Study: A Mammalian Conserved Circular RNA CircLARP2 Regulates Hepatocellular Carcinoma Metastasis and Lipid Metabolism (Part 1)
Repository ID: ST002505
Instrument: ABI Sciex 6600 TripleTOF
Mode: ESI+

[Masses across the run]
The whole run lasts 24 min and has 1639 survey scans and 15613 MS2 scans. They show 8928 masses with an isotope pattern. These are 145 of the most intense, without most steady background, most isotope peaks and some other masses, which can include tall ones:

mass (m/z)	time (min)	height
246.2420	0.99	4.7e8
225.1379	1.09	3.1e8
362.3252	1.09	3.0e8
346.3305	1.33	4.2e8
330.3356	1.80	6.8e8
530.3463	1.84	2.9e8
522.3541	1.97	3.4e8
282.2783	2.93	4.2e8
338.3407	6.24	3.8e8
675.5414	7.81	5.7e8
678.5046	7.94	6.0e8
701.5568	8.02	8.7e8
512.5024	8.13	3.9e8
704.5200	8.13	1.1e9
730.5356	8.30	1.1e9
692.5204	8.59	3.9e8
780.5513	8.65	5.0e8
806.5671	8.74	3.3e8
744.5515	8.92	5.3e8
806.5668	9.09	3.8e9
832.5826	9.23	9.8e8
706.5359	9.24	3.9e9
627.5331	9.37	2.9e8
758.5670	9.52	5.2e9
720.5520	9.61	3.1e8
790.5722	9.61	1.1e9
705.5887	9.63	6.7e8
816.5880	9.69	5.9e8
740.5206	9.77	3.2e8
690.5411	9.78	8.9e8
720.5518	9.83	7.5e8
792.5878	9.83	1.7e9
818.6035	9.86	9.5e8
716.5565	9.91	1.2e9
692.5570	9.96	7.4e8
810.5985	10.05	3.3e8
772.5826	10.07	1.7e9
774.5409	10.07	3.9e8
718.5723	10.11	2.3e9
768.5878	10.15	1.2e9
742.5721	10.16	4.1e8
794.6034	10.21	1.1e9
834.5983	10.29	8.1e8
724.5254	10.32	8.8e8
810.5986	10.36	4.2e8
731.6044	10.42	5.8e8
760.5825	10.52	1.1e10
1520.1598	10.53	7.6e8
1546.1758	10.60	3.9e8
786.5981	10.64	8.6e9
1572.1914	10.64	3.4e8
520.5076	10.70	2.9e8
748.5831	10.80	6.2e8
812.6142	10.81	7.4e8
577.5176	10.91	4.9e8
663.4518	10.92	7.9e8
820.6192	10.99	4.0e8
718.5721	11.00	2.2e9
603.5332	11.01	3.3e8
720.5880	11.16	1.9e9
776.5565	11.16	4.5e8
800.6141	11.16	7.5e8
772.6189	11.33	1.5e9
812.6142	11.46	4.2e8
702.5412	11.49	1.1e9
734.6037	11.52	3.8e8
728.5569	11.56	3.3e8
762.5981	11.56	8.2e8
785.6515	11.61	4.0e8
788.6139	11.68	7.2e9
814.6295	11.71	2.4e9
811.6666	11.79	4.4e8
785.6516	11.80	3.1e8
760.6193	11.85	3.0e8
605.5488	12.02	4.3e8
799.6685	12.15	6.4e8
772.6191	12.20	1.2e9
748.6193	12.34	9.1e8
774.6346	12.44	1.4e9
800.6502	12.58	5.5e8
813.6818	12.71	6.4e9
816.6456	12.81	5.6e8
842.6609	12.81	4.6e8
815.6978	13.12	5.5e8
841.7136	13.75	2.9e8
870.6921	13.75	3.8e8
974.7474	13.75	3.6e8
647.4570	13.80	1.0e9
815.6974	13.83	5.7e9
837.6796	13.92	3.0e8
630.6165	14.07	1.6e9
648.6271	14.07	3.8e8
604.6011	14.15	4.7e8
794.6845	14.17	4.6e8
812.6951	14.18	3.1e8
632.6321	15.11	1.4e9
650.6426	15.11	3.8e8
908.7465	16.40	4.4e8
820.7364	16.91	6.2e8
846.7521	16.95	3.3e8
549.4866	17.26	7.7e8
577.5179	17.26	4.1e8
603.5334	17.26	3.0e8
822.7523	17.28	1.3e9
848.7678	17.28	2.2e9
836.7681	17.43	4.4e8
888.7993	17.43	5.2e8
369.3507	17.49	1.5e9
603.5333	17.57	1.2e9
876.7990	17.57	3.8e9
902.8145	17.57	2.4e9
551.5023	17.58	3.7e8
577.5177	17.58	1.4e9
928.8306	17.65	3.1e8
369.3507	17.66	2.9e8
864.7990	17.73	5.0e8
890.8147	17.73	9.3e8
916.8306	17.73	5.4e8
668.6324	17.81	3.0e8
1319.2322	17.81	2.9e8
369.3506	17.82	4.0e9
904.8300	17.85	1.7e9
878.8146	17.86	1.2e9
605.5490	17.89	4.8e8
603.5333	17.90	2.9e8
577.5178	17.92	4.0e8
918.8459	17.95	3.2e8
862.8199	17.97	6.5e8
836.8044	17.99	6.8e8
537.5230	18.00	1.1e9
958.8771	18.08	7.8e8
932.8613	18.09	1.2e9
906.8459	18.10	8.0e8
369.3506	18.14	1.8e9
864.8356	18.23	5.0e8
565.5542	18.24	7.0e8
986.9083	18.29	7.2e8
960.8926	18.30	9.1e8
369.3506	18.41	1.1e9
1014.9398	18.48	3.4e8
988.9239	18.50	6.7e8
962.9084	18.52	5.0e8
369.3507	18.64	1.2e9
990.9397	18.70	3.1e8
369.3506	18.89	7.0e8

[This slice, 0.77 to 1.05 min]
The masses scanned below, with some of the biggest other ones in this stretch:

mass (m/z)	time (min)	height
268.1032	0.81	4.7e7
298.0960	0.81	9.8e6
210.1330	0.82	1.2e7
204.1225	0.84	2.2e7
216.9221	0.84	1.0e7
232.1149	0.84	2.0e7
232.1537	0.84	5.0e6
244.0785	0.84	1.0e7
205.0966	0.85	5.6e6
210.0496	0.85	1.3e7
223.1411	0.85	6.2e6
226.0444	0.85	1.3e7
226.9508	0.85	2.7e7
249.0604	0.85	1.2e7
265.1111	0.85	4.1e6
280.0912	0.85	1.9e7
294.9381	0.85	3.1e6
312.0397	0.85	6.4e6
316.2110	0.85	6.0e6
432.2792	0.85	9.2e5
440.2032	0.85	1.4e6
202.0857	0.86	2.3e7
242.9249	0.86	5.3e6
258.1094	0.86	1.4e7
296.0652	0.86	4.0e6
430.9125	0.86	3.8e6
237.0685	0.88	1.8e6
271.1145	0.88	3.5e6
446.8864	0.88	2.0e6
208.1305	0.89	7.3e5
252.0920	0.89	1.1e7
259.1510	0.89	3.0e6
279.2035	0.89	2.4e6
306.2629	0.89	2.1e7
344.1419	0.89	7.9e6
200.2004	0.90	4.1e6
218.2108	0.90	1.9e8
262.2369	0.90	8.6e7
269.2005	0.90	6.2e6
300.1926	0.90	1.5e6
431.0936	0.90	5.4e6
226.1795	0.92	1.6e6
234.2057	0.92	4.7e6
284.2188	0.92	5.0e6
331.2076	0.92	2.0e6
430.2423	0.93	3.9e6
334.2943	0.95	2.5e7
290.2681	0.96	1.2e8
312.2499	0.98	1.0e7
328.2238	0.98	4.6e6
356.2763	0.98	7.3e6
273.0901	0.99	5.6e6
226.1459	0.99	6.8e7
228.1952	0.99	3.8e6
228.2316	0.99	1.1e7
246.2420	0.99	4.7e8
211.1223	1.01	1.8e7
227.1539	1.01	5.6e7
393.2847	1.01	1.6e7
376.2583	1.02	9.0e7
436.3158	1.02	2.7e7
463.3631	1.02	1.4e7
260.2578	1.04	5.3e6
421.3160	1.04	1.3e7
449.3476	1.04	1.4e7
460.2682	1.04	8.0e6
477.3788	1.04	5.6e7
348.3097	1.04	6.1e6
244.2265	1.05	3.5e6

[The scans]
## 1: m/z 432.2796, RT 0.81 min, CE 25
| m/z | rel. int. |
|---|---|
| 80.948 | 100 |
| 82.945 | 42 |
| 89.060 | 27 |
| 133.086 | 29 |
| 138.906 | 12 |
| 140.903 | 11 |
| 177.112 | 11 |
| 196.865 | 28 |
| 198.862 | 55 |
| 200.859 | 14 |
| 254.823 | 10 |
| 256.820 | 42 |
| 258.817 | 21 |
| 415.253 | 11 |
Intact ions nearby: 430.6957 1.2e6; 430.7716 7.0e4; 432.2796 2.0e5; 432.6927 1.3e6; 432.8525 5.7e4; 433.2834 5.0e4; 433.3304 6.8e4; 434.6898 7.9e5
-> Ion formula C18H42NO10+; adduct and structure open. Some main peaks are unassigned, so the spectrum may be mixed. The spectrum may be mixed.

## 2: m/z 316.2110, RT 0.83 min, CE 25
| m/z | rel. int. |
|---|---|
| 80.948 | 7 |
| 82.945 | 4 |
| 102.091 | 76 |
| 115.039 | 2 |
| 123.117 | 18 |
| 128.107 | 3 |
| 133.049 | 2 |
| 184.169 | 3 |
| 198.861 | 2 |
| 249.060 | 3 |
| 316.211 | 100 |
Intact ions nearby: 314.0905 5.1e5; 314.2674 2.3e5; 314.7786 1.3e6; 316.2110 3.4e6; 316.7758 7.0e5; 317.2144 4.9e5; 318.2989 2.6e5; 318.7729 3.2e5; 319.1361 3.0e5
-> Ion C16H30NO5+, likely [M+H]+ of C16H29NO5; structure open. Estimated probability 0.89. Likely class: Fatty Acyls.
Structure candidates for C16H29NO5 [M+H]+, most likely first: COC(=O)CCC(=O)OCCN1C(C)(C)CC(O)CC1(C)C: 11%; CC1(C)CC(OC(=O)CCCC(=O)O)CC(C)(C)N1CCO (in silico): 3%; COC(=O)CCC(=O)OC1CC(C)(C)N(CCO)C(C)(C)C1 (in silico): 3%; none of these: 83%

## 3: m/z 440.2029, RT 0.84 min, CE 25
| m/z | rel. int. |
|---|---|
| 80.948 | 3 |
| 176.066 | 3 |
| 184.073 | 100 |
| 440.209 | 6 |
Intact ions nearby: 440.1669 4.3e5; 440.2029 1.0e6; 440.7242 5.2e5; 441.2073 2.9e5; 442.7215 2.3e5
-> Unassigned.

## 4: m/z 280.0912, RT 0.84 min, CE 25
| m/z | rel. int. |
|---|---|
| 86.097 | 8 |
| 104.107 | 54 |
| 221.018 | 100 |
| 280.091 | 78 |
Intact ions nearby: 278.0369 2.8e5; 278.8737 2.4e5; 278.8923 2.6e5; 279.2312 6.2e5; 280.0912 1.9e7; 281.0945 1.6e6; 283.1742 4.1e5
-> Glycero-3-phosphocholine, C[N+](C)(C)CCOP(=O)([O-])OCC(O)CO; C8H20NO6P, [M+Na]+. No standard was run. Estimated probability 0.98. Likely class: Glycerophospholipids.
Structure candidates for C8H20NO6P [M+Na]+, most likely first: Glycero-3-phosphocholine, C[N+](C)(C)CCOP(=O)([O-])OCC(O)CO: 98%; none of these: 2%

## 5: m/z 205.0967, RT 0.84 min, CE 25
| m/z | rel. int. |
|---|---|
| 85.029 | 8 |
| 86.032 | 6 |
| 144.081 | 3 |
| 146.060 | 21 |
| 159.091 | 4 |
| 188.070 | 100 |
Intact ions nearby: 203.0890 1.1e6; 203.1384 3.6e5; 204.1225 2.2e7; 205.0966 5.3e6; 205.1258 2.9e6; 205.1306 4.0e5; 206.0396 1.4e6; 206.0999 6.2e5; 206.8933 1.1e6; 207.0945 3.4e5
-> [M+H]+, C11H12N2O2, NC(Cc1c[nH]c2ccccc12)C(=O)O, Tryptophan [level 2] Could also be O=C(O)CNCc1c[nH]c2ccccc12. Belongs to Indoles and derivatives.

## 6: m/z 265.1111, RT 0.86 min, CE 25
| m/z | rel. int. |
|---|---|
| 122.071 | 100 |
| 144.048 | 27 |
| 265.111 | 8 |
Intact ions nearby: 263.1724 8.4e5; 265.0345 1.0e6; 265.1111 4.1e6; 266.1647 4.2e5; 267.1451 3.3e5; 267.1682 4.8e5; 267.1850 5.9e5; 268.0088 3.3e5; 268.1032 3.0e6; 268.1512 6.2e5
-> Ion formula C12H17N4OS+; adduct and structure open. Estimated probability 1.00. Likely class: Diazines.

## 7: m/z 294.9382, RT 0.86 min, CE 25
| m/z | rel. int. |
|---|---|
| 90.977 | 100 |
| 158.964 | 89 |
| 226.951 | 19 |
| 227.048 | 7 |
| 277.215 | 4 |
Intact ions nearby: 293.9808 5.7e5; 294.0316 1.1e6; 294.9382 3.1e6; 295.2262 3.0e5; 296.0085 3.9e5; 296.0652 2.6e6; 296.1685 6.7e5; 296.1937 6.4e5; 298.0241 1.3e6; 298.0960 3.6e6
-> Reads as salt cluster ion. Estimated probability 0.80.

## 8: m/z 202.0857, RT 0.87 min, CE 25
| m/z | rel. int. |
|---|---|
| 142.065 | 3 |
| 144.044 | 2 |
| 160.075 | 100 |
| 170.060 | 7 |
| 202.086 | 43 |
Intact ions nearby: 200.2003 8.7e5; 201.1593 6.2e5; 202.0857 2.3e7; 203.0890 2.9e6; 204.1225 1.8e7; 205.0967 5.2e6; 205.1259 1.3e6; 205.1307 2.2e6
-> Ion formula C12H12NO2+; adduct and structure open. Estimated probability 1.00. Likely class: Indoles and derivatives. May be an in-source fragment.

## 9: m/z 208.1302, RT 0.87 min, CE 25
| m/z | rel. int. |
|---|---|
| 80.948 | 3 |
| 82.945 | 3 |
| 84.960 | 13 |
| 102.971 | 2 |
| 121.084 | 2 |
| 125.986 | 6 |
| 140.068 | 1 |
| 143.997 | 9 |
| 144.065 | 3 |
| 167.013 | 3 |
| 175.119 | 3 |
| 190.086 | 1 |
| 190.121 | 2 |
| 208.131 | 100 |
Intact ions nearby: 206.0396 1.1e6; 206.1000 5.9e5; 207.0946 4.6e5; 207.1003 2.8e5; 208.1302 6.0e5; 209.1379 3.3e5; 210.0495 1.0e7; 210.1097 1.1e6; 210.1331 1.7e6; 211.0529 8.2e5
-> Precursor loses H2O to 190.121, C5H8 to 140.068.

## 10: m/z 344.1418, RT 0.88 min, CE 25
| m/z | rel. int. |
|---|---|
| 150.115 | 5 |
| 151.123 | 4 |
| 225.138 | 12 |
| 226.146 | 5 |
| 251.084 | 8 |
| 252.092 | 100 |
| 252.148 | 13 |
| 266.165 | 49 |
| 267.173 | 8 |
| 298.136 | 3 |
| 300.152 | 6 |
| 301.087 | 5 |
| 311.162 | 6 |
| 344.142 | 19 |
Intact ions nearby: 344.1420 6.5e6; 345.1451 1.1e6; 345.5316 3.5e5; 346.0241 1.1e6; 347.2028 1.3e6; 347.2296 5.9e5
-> Best formula C18H21N3O2S as [M+H]+; not identified further.

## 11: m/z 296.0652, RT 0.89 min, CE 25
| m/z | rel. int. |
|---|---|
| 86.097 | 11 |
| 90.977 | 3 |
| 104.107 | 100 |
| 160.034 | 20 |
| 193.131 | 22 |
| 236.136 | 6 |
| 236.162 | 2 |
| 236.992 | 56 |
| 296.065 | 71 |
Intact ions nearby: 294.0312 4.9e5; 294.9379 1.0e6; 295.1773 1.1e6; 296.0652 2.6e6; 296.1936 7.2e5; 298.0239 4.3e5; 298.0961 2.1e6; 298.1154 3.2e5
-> Appears at about the same time as scan 4, and the two masses fit one molecule, C8H20NO6P, as [M+Na]+ there and [M+K]+ here. Glycero-3-phosphocholine, C[N+](C)(C)CCOP(=O)([O-])OCC(O)CO; C8H20NO6P, [M+K]+. No standard was run. Estimated probability 0.92. Likely class: Glycerophospholipids.
Structure candidates for C8H20NO6P [M+K]+, most likely first: Glycero-3-phosphocholine, C[N+](C)(C)CCOP(=O)([O-])OCC(O)CO: 92%; none of these: 8%

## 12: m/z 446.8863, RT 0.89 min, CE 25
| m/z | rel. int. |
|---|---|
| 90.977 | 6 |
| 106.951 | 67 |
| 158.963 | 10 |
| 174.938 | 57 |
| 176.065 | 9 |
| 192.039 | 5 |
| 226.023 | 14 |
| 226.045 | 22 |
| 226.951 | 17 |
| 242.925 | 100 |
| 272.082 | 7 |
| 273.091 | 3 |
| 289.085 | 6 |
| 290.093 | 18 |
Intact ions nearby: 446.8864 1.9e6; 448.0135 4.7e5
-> Reads as inorganic or metal-containing ion. Estimated probability 0.80.

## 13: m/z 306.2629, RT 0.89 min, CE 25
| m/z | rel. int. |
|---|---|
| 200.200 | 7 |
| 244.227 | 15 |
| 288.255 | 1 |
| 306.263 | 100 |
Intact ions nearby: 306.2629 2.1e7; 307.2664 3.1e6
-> Ion C16H36NO4+, likely [M+H]+ of C16H35NO4; structure open. Estimated probability 0.97.
Structure candidates for C16H35NO4 [M+H]+, most likely first: 2-[2-[2-(2-hydroxyethoxy)ethyl-octylamino]ethoxy]ethanol, CCCCCCCCN(CCOCCO)CCOCCO: 26%; OCCCCCCCCCCN(CCO)CCOCCO (in silico): 10%; none of these: 64%

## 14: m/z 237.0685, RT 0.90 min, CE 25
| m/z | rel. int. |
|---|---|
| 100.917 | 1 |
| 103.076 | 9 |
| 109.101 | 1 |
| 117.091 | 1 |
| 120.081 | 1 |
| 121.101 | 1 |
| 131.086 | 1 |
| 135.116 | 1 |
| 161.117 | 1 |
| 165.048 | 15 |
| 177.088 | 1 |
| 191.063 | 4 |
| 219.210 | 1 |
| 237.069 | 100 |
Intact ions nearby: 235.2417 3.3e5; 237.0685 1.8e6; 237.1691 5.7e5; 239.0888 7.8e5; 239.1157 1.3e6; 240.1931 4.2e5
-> Formula only (level 4): ion C11H13N2O2S+; adduct uncertain.

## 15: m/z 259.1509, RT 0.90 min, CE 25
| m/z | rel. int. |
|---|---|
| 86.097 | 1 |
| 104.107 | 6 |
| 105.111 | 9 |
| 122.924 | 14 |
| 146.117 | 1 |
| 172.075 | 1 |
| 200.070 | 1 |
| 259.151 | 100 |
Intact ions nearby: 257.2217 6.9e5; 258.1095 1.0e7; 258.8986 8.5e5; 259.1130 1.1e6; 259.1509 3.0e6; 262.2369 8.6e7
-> Not annotated.

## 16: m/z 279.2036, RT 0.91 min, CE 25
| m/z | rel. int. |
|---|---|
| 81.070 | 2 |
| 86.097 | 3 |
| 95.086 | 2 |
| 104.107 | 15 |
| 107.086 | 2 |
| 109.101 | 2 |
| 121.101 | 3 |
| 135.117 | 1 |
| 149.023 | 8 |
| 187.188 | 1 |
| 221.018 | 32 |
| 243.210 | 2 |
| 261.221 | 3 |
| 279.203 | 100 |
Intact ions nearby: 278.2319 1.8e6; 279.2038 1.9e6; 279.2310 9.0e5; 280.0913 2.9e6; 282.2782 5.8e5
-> Fragments with one fitting formula: 109.101 C8H13+, 104.107 C5H14NO+, 95.086 C7H11+, 86.097 C5H12N+, 81.070 C6H9+. Commonly read as 104.107 (choline), though other structures fit.

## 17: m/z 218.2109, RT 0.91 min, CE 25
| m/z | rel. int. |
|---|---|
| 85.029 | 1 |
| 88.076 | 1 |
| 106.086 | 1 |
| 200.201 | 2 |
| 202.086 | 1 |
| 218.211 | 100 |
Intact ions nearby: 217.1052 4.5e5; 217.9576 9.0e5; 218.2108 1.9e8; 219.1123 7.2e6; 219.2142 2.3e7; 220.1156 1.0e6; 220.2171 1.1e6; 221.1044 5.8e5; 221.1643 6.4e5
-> Ion formula C12H28NO2+; adduct and structure open. Estimated probability 0.99.

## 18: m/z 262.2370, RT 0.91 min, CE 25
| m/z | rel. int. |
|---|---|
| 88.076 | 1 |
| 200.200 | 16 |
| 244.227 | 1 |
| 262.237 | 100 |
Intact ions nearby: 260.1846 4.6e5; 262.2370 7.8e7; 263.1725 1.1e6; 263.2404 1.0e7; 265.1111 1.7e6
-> Ion C14H32NO3+, likely [M+H]+ of C14H31NO3; structure open. Estimated probability 0.99. Likely class: Organonitrogen compounds.
Structure candidates for C14H31NO3 [M+H]+, most likely first: 2-[2-(2-hydroxyethoxy)ethyl-octylamino]ethanol, CCCCCCCCN(CCO)CCOCCO: 49%; none of these: 51%

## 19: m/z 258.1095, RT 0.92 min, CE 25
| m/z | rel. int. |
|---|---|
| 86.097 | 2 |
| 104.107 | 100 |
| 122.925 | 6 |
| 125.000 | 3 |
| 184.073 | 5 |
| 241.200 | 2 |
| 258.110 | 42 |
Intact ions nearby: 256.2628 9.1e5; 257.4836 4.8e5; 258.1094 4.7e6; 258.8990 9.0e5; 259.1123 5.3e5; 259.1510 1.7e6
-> Appears at about the same time as scan 4, and the two masses fit one molecule, C8H20NO6P, as [M+Na]+ there and [M+H]+ here. Going by this scan only: Fragments with one fitting formula: 104.107 C5H14NO+. Commonly read as 104.107 (choline), though other structures fit. Ranked ion formulas (unconfirmed): C8H21NO6P+, score 0.79. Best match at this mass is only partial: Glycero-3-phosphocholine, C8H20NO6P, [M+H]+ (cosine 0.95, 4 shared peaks).

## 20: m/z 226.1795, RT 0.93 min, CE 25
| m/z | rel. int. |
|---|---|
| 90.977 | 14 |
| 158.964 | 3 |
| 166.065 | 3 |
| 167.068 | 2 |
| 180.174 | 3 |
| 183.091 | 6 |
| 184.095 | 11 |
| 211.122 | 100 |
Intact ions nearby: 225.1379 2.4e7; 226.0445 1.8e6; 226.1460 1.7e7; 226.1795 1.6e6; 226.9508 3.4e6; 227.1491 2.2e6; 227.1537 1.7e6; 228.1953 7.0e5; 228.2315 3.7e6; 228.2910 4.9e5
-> Best ion formula, uncertain: C13H24NO2+. This ion alone may not settle the call. The spectrum may be mixed.

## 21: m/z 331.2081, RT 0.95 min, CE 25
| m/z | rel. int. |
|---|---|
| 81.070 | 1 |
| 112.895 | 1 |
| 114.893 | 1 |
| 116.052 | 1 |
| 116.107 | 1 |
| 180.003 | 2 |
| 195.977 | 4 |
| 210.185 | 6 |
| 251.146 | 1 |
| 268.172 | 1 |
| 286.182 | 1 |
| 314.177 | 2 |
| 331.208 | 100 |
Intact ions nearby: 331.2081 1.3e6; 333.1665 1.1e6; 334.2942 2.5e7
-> Fragments with one fitting formula: 116.107 C6H14NO+, 81.070 C6H9+.

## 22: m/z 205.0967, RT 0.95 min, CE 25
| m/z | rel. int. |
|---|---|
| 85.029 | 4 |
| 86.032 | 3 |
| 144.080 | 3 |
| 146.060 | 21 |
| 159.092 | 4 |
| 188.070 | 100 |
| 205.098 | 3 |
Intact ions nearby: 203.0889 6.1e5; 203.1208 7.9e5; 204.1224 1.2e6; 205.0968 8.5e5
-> C11H12N2O2, seen as [M+H]+. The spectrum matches Tryptophan, NC(Cc1c[nH]c2ccccc12)C(=O)O (MSI level 2). The isomer O=C(O)CNCc1c[nH]c2ccccc12 fits about as well. Class: Organoheterocyclic compounds / Indoles and derivatives.

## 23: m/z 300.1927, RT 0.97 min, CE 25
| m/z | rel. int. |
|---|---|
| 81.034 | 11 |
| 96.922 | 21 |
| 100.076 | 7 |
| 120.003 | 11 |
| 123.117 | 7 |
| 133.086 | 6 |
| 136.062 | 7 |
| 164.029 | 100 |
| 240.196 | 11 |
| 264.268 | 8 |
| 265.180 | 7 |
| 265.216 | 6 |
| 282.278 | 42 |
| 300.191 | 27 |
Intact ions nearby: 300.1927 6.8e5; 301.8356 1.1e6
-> Appears at about the same time as scan 18, and the two masses fit one molecule, C14H31NO3, as [M+H]+ there and [M+K]+ here. The ion is then C14H31KNO3+.

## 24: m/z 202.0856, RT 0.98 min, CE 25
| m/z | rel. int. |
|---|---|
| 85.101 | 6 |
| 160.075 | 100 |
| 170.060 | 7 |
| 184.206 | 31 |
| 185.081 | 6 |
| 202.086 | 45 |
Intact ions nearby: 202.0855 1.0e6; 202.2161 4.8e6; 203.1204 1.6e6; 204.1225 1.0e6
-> Precursor loses C2H2O to 160.075. Best ion formula, uncertain: C12H12NO2+. May be an in-source fragment. Estimated probability 0.73. The spectrum may be mixed.

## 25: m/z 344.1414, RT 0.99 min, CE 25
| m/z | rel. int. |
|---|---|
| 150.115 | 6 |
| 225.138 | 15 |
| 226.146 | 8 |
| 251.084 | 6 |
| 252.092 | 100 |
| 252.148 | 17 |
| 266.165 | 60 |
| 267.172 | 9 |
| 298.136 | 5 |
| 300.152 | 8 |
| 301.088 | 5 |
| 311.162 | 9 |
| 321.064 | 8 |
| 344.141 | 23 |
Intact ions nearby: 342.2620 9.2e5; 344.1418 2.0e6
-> Ranked ion formulas (unconfirmed): C18H22N3O2S+, score 0.74. The first would be C18H21N3O2S as [M+H]+.

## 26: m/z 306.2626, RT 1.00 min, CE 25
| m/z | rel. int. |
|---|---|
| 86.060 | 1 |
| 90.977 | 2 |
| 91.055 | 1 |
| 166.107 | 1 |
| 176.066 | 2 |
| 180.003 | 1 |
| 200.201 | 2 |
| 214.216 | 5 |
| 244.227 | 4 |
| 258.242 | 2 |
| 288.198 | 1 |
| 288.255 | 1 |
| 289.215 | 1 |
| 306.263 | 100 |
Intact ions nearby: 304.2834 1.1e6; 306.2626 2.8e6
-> Ion C16H36NO4+, likely [M+H]+ of C16H35NO4; structure open. A better scan would help confirm this. Estimated probability 0.90.
Structure candidates for C16H35NO4 [M+H]+, most likely first: 2-[2-[2-(2-hydroxyethoxy)ethyl-octylamino]ethoxy]ethanol, CCCCCCCCN(CCOCCO)CCOCCO: 24%; OCCCCCCCCCCN(CCO)CCOCCO (in silico): 9%; none of these: 67%

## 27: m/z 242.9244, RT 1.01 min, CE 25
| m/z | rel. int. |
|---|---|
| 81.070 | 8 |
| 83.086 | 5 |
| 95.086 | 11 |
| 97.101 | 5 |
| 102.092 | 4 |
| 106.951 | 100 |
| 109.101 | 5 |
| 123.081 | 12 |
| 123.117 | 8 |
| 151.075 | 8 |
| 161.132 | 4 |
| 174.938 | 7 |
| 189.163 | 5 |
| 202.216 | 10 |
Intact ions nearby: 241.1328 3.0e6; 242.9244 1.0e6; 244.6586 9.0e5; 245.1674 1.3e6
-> Reads as salt cluster ion (C3HO4F3Na2K+). Estimated probability 0.93.

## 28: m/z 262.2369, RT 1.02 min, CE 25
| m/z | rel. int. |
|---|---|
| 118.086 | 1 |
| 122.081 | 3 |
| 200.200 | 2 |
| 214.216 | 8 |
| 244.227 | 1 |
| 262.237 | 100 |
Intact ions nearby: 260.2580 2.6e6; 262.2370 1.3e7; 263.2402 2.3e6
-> Ion C14H32NO3+, likely [M+H]+ of C14H31NO3; structure open. Estimated probability 0.83.
Structure candidates for C14H31NO3 [M+H]+, most likely first: N,N-bis(2-hydroxyethyl)decan-1-amine oxide, CCCCCCCCCC[N+]([O-])(CCO)CCO: 49%; none of these: 51%

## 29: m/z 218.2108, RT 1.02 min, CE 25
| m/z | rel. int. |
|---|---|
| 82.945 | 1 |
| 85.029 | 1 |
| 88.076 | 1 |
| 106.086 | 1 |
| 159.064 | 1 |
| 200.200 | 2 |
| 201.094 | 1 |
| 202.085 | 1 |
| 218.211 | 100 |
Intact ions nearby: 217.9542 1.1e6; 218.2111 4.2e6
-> Precursor loses H2O to 200.200. Ion formula C12H28NO2+; adduct and structure open.

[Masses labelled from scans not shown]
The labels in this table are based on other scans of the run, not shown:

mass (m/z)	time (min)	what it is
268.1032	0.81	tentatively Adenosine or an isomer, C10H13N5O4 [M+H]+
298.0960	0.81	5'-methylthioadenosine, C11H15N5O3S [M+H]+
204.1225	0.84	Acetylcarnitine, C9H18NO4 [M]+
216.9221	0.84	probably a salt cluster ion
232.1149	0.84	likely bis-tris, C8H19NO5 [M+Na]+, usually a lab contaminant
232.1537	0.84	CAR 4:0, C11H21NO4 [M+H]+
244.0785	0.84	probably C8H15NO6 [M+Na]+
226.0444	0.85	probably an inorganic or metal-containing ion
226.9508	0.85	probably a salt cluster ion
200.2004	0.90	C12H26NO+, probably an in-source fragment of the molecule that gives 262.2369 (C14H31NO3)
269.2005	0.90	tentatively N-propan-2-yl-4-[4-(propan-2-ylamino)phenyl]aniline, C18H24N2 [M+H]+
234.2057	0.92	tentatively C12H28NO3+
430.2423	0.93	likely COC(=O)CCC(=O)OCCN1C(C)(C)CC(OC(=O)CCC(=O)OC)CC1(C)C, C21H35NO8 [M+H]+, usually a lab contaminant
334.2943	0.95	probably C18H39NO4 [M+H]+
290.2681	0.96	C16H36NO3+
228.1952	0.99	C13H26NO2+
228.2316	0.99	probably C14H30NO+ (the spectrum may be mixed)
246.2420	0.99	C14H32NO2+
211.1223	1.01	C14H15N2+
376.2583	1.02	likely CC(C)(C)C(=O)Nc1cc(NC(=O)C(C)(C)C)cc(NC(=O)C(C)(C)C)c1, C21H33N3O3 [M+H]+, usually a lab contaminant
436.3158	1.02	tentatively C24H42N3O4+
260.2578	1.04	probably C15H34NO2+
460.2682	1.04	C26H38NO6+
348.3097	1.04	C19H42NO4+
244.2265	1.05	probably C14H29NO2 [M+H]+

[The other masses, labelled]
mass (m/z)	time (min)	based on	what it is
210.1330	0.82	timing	probably [M+H]+ of the molecule that gives 232.1149 (likely bis-tris), usually a lab contaminant
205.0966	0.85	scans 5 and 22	putatively Tryptophan or an isomer, C11H12N2O2 [M+H]+
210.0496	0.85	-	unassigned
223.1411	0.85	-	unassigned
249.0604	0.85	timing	probably [M+2Na-H]+ of the molecule that gives 205.0966 (putatively Tryptophan or an isomer)
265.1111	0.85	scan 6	C12H17N4OS+
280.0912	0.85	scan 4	Glycero-3-phosphocholine, C8H20NO6P [M+Na]+
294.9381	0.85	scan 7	probably a salt cluster ion
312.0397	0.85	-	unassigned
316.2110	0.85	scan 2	probably C16H29NO5 [M+H]+
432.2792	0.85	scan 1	probably C18H42NO10+ (the spectrum may be mixed)
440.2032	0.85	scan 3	unassigned
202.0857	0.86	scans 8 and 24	C12H12NO2+
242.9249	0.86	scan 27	probably a salt cluster ion
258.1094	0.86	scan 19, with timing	probably [M+H]+ of the molecule that gives 280.0912 (Glycero-3-phosphocholine)
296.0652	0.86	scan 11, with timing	probably [M+K]+ of the molecule that gives 280.0912 (Glycero-3-phosphocholine)
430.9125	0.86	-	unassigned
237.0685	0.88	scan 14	C11H13N2O2S+
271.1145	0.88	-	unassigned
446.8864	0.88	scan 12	probably an inorganic or metal-containing ion
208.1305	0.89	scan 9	unassigned
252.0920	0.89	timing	probably an in-source fragment of the molecule that gives 344.1419 (C18H21N3O2S)
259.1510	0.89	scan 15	unassigned
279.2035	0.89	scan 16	unassigned
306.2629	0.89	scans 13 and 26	probably C16H35NO4 [M+H]+
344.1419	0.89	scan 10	probably C18H21N3O2S [M+H]+
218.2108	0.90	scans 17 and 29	C12H28NO2+
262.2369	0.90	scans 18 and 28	probably C14H31NO3 [M+H]+
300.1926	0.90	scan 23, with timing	probably [M+K]+ of the molecule that gives 262.2369 (C14H31NO3)
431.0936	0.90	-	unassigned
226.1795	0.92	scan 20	tentatively C13H24NO2+ (the spectrum may be mixed)
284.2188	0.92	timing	probably [M+Na]+ of the molecule that gives 262.2369 (C14H31NO3)
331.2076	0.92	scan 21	unassigned
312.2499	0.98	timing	probably [M+Na]+ of the molecule that gives 290.2681 (C16H35NO3)
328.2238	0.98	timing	probably [M+K]+ of the molecule that gives 290.2681 (C16H35NO3)
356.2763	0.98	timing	probably [M+Na]+ of the molecule that gives 334.2943 (C18H39NO4)
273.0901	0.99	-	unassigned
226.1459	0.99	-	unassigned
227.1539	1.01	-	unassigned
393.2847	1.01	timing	probably [M+NH4]+ of the molecule that gives 376.2583 (C21H33N3O3), usually a lab contaminant
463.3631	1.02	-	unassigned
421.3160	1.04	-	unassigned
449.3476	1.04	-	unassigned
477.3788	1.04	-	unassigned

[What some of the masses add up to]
- At 0.84 min, 2 masses probably come from one molecule, likely bis-tris (C8H19NO5), usually a lab contaminant: 232.1149 [M+Na]+ and 210.1330 [M+H]+.
- At 0.85 min, 3 masses probably come from one molecule, Glycero-3-phosphocholine (C8H20NO6P): 280.0912 [M+Na]+, 258.1094 [M+H]+ and 296.0652 [M+K]+.
- At 0.85 min, 2 masses probably come from one molecule, putatively Tryptophan or an isomer (C11H12N2O2): 205.0966 [M+H]+ and 249.0604 [M+2Na-H]+.
- At 0.89 min, 2 masses probably come from one molecule, C18H21N3O2S: 344.1419 [M+H]+ and 252.0920 fragment.
- At 0.90 min, 4 masses probably come from one molecule, C14H31NO3: 262.2369 [M+H]+, 284.2188 [M+Na]+, 300.1926 [M+K]+ and 200.2004 fragment.
- At 0.95 min, 2 masses probably come from one molecule, C18H39NO4: 334.2943 [M+H]+ and 356.2763 [M+Na]+.
- At 0.96 min, 3 masses probably come from one molecule, C16H35NO3: 290.2681 [M+H]+, 312.2499 [M+Na]+ and 328.2238 [M+K]+.
- At 1.02 min, 2 masses probably come from one molecule, likely CC(C)(C)C(=O)Nc1cc(NC(=O)C(C)(C)C)cc(NC(=O)C(C)(C)C)c1 (C21H33N3O3), usually a lab contaminant: 376.2583 [M+H]+ and 393.2847 [M+NH4]+.